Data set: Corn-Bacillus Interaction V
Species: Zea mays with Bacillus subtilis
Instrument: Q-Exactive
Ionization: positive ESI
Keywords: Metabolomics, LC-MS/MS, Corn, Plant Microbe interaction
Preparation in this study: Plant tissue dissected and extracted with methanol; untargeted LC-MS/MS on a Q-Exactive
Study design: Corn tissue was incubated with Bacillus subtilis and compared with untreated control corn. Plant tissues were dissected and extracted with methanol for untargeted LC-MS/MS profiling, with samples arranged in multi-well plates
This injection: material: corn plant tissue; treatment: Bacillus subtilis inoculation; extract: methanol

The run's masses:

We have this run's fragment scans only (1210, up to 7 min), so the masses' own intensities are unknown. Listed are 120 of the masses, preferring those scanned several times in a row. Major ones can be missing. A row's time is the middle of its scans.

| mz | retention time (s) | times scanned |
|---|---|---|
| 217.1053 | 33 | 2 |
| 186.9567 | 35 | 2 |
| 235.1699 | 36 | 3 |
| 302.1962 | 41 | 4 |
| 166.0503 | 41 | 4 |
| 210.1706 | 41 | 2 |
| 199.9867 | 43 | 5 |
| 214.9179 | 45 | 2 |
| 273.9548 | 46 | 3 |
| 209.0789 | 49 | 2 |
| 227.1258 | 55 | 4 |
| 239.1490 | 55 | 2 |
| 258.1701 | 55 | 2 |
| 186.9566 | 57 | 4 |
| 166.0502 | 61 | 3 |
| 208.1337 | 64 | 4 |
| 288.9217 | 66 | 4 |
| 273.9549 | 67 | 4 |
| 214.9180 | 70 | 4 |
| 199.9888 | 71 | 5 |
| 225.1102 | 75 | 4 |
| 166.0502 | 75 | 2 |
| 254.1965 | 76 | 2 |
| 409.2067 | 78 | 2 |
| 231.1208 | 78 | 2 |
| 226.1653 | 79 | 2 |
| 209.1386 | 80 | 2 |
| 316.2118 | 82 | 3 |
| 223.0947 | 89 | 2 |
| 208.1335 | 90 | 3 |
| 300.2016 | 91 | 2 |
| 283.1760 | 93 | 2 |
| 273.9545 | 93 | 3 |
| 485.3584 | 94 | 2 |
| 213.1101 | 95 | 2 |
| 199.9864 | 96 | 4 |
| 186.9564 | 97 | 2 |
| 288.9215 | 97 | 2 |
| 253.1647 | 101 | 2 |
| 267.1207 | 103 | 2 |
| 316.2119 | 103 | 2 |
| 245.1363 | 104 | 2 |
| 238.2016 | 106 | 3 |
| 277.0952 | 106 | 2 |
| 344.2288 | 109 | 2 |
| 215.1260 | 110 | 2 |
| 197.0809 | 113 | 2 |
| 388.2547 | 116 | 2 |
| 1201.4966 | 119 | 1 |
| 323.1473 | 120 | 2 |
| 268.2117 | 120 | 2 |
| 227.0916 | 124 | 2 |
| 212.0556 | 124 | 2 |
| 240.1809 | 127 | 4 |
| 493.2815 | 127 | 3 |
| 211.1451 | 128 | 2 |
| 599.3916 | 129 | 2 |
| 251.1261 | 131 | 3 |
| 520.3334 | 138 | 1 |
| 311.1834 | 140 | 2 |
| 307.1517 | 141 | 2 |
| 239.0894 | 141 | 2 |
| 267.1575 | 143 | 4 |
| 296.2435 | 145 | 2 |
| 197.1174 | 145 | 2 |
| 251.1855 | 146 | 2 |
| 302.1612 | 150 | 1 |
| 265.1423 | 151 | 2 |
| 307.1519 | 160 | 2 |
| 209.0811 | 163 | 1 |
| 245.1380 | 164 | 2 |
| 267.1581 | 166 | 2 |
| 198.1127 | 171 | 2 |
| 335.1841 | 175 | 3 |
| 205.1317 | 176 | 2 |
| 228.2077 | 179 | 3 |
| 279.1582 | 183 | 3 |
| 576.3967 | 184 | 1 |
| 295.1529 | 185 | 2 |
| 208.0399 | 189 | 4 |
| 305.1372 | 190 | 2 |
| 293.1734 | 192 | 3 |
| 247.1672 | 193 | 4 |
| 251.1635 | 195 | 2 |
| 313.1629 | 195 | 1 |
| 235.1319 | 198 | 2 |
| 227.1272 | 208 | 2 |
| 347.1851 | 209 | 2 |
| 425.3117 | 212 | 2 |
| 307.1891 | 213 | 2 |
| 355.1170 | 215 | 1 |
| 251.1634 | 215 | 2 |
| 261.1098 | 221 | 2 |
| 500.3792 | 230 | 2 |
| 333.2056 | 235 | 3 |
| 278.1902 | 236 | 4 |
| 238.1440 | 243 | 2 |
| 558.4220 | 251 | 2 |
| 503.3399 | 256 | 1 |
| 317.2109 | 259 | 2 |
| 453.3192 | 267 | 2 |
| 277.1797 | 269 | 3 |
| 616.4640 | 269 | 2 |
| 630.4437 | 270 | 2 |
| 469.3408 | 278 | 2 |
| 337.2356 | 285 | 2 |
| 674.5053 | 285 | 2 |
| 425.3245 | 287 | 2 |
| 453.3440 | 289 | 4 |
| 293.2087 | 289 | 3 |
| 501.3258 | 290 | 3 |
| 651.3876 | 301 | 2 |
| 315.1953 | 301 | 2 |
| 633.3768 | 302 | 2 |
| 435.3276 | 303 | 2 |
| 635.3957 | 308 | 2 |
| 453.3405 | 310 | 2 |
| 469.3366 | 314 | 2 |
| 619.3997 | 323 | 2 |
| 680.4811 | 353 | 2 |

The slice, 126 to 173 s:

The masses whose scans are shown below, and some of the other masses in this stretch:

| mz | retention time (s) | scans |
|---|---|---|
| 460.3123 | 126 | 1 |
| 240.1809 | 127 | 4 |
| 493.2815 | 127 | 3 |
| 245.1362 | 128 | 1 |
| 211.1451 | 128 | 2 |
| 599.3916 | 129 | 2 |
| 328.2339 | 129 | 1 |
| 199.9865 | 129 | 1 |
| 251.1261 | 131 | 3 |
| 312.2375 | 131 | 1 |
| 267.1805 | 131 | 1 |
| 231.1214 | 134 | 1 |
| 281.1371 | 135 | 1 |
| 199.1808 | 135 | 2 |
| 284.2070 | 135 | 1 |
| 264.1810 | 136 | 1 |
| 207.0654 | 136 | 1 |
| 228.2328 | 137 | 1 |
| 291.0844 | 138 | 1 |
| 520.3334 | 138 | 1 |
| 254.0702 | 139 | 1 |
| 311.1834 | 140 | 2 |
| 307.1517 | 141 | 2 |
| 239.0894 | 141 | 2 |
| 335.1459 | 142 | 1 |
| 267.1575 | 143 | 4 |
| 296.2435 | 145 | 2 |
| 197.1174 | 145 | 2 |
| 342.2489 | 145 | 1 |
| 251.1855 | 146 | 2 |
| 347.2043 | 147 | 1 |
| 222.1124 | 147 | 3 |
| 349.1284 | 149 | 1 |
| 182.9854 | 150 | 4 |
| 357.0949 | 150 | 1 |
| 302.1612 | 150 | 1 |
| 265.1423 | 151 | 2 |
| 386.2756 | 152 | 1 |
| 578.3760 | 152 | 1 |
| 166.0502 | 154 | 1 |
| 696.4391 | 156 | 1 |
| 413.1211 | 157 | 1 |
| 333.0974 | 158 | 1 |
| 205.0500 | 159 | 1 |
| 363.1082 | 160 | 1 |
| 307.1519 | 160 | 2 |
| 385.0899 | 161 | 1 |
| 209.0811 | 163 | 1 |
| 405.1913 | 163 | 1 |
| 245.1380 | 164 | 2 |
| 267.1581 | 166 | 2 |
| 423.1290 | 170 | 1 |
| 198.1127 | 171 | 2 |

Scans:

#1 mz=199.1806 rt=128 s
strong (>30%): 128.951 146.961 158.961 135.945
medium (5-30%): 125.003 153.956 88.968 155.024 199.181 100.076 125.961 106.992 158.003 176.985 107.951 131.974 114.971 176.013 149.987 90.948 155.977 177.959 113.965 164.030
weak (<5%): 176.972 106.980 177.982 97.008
Ion formula probably C11H23N2O+. The call may need more than this one scan. Some main peaks are unassigned, so the spectrum may be mixed.

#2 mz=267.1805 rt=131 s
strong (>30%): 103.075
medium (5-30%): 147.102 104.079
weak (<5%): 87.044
[M+H]+ of C12H26O6, probably 2,5,8,11,14,17-Hexaoxaoctadecane, COCCOCCOCCOCCOCCOC. Class: Organooxygen compounds.
Peak formulas, by exact mass: m/z 87.044 C4H7O2+ | m/z 103.075 C5H11O2+ | m/z 147.102 C7H15O3+
Possible structures for C12H26O6 [M+H]+ (probability): 2,5,8,11,14,17-Hexaoxaoctadecane, COCCOCCOCCOCCOCCOC: 0.73 | none of these: 0.27

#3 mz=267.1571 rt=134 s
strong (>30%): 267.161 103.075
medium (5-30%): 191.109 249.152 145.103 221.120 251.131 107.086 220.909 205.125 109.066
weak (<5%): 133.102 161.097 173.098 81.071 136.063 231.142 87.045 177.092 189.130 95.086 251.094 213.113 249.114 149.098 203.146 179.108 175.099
Low-mass fragments fit 95.086 C7H11+, 87.045 C4H7O2+, 81.071 C6H9+. Formula: undetermined. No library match.

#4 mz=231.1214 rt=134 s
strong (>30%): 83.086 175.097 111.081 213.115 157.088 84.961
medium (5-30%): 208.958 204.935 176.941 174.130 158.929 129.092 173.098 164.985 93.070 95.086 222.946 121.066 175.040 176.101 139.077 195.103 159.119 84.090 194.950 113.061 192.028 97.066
The ion is C11H19O5+. A better scan would help confirm this.
Peak formulas, by exact mass: m/z 83.086 C6H11+ | m/z 93.070 C7H9+ | m/z 95.086 C7H11+ | m/z 97.066 C6H9O+ | m/z 111.081 C7H11O+ | m/z 129.092 C7H13O2+ | m/z 175.097 C8H15O4+
Possible structures for C11H18O5 [M+H]+ (probability): 8-(oxiran-2-ylmethoxy)-8-oxooctanoic acid, O=C(O)CCCCCCC(=O)OCC1CO1: 0.22 | O=C1CCCCCCC(=O)OC(CO)CO1 (in silico): 0.03 | none of these: 0.75

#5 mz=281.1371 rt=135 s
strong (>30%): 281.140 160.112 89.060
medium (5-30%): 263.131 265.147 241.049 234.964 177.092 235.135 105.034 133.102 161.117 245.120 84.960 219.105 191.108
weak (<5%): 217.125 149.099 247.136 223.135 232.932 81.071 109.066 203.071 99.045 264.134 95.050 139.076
Ion formula probably C15H21O5+. A better scan would help confirm this.

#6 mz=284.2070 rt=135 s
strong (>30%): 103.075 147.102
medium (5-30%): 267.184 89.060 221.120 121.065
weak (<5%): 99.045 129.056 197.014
Appears at about the same time as scan 2, and the two masses fit one molecule, C12H26O6, as [M+H]+ there and [M+NH4]+ here. [M+NH4]+ of C12H26O6, probably 2,5,8,11,14,17-Hexaoxaoctadecane, COCCOCCOCCOCCOCCOC.
Peak formulas, by exact mass: m/z 89.060 C4H9O2+ | m/z 99.045 C5H7O2+ | m/z 103.075 C5H11O2+ | m/z 121.065 C8H9O+ | m/z 147.102 C7H15O3+
Possible structures for C12H26O6 [M+NH4]+ (probability): 2,5,8,11,14,17-Hexaoxaoctadecane, COCCOCCOCCOCCOCCOC: 0.74 | none of these: 0.26

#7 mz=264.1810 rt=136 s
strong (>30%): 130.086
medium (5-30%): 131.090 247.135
Ion formula probably C12H26NO5+.
Peak formulas, by exact mass: m/z 130.086 C6H12NO2+

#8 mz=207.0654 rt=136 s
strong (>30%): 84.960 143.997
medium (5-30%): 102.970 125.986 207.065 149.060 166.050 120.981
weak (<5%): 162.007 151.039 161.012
Probably not a sample metabolite as such: calcium adduct ion, CaC5H15N2O4+.

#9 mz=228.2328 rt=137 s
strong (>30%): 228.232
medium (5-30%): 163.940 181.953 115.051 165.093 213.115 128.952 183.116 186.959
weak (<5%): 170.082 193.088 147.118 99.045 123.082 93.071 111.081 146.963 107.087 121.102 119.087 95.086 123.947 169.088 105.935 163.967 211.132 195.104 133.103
Ion formula probably C14H30NO+. A better scan would help confirm this.

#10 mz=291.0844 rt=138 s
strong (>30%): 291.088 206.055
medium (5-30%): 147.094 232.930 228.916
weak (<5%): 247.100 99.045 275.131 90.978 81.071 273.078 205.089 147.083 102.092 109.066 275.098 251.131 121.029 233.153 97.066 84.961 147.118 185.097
Low-mass fragments fit 102.092 C5H12NO+, 99.045 C5H7O2+, 97.066 C6H9O+, 81.071 C6H9+. Formula: undetermined. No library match.

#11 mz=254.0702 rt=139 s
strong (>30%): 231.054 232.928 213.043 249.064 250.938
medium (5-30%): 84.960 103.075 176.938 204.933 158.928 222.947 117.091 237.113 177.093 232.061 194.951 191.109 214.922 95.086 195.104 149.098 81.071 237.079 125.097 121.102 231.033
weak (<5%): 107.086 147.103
Low-mass fragments fit 121.102 C9H13+, 95.086 C7H11+, 81.071 C6H9+. Formula: undetermined. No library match.

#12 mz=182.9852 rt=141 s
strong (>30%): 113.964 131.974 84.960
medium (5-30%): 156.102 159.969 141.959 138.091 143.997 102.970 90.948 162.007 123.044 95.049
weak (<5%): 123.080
Likely inorganic or metal-containing ion.

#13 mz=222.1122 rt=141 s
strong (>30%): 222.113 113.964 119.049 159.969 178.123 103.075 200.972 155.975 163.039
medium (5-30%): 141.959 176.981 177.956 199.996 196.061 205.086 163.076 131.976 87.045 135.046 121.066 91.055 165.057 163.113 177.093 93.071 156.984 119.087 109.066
Ion formula probably C12H16NO3+.

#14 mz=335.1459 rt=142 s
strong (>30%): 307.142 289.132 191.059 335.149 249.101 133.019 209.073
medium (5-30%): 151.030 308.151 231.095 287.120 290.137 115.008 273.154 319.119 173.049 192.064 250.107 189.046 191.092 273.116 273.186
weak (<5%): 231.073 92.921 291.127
Likely metal adduct ion.

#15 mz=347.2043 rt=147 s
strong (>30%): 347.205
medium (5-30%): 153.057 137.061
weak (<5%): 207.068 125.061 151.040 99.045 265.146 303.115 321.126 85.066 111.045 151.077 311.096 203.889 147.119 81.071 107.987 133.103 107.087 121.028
The ion is C15H32NaO7+. This ion alone may not settle the call.

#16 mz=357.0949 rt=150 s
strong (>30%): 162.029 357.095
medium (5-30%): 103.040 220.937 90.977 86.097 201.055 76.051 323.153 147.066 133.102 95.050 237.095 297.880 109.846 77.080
Low-mass fragments fit 133.102 C10H13+, 103.040 C4H7O3+, 95.050 C6H7O+, 86.097 C5H12N+. Candidate ion formulas, none certain: C15H21N2O4S2+ 0.12. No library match.

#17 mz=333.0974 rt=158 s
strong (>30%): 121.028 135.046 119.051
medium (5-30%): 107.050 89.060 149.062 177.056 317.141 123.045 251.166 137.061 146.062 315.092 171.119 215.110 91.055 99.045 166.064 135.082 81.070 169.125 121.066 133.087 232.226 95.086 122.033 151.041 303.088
Low-mass fragments fit 95.086 C7H11+, 91.055 C7H7+, 89.060 C4H9O2+, 81.070 C6H9+. Commonly read as 89.060 (polyethylene glycol unit), though other structures fit. Formula: undetermined. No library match.

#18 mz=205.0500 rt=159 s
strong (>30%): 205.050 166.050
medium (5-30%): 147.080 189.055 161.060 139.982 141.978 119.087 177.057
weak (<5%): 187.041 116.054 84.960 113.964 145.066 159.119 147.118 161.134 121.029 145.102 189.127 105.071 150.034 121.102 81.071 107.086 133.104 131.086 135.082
Ion formula probably C11H9O4+.

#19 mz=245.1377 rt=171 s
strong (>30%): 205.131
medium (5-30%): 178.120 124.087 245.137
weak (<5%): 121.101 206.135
Ion formula probably C12H21O5+. A better scan would help confirm this. Some main peaks are unassigned, so the spectrum may be mixed.

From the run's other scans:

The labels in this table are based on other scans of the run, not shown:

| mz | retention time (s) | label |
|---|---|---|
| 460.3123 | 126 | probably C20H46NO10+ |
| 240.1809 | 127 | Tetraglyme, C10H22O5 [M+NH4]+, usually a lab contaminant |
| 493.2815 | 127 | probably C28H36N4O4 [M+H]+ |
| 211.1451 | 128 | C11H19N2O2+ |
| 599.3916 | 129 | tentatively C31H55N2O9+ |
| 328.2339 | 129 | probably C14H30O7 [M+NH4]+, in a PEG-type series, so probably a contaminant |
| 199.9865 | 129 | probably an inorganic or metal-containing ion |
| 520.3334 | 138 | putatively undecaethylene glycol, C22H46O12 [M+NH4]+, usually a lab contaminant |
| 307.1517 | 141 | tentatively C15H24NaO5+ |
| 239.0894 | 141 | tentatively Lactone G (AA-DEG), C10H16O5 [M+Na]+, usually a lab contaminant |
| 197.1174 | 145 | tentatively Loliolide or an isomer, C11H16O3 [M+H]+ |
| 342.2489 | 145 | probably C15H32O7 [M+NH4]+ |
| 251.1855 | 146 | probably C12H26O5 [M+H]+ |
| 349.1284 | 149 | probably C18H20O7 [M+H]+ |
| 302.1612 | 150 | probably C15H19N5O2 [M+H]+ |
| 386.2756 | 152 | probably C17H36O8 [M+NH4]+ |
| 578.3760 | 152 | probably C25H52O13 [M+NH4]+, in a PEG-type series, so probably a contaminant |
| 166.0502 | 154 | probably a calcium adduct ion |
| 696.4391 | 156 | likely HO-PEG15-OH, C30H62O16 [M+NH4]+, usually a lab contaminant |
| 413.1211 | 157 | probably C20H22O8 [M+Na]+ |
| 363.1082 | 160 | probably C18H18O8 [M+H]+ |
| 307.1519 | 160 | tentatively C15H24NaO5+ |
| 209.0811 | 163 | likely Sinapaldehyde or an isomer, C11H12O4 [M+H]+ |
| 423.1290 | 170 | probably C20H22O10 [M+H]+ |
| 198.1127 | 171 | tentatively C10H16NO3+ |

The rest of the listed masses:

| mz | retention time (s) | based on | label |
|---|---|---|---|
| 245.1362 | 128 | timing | probably [M+Na]+ of the molecule that gives 240.1809 (Tetraglyme), usually a lab contaminant |
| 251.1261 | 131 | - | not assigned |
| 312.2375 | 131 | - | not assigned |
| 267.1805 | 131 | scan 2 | likely 2,5,8,11,14,17-Hexaoxaoctadecane, C12H26O6 [M+H]+, usually a lab contaminant |
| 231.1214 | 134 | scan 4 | probably C11H19O5+ |
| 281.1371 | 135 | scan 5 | tentatively C15H21O5+ |
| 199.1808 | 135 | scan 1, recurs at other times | tentatively C11H23N2O+ (the spectrum may be mixed) (perhaps background, or a peak's tail) |
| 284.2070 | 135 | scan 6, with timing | probably [M+NH4]+ of the molecule that gives 267.1805 (likely 2,5,8,11,14,17-Hexaoxaoctadecane), usually a lab contaminant |
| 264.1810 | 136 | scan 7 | tentatively C12H26NO5+ |
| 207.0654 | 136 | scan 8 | probably a calcium adduct ion |
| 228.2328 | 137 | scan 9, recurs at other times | tentatively C14H30NO+ (perhaps background, or a peak's tail) |
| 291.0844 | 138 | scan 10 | not assigned |
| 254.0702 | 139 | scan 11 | not assigned |
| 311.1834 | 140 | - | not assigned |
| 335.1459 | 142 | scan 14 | probably a metal adduct ion |
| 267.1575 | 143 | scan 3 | not assigned |
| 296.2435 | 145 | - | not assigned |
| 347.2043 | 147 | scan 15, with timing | probably [M+Na]+ of the molecule that gives 342.2489 (C15H32O7) |
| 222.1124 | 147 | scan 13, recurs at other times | tentatively C12H16NO3+ (perhaps background, or a peak's tail) |
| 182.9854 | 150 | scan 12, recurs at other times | probably an inorganic or metal-containing ion (perhaps background, or a peak's tail) |
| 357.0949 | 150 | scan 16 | not assigned |
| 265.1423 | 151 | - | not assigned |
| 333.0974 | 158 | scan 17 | not assigned |
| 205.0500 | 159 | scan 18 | tentatively C11H9O4+ |
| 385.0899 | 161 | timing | probably [M+Na]+ of the molecule that gives 363.1082 (C18H18O8) |
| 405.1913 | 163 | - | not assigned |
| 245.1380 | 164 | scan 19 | tentatively C12H21O5+ (the spectrum may be mixed) |
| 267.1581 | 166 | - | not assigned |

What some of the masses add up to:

- At 127 s, 2 masses probably come from one molecule, Tetraglyme (C10H22O5), usually a lab contaminant: 240.1809 [M+NH4]+ and 245.1362 [M+Na]+.
- At 131 s, 2 masses probably come from one molecule, likely 2,5,8,11,14,17-Hexaoxaoctadecane (C12H26O6), usually a lab contaminant: 267.1805 [M+H]+ and 284.2070 [M+NH4]+.
- At 145 s, 2 masses probably come from one molecule, C15H32O7: 342.2489 [M+NH4]+ and 347.2043 [M+Na]+.
- At 160 s, 2 masses probably come from one molecule, C18H18O8: 363.1082 [M+H]+ and 385.0899 [M+Na]+.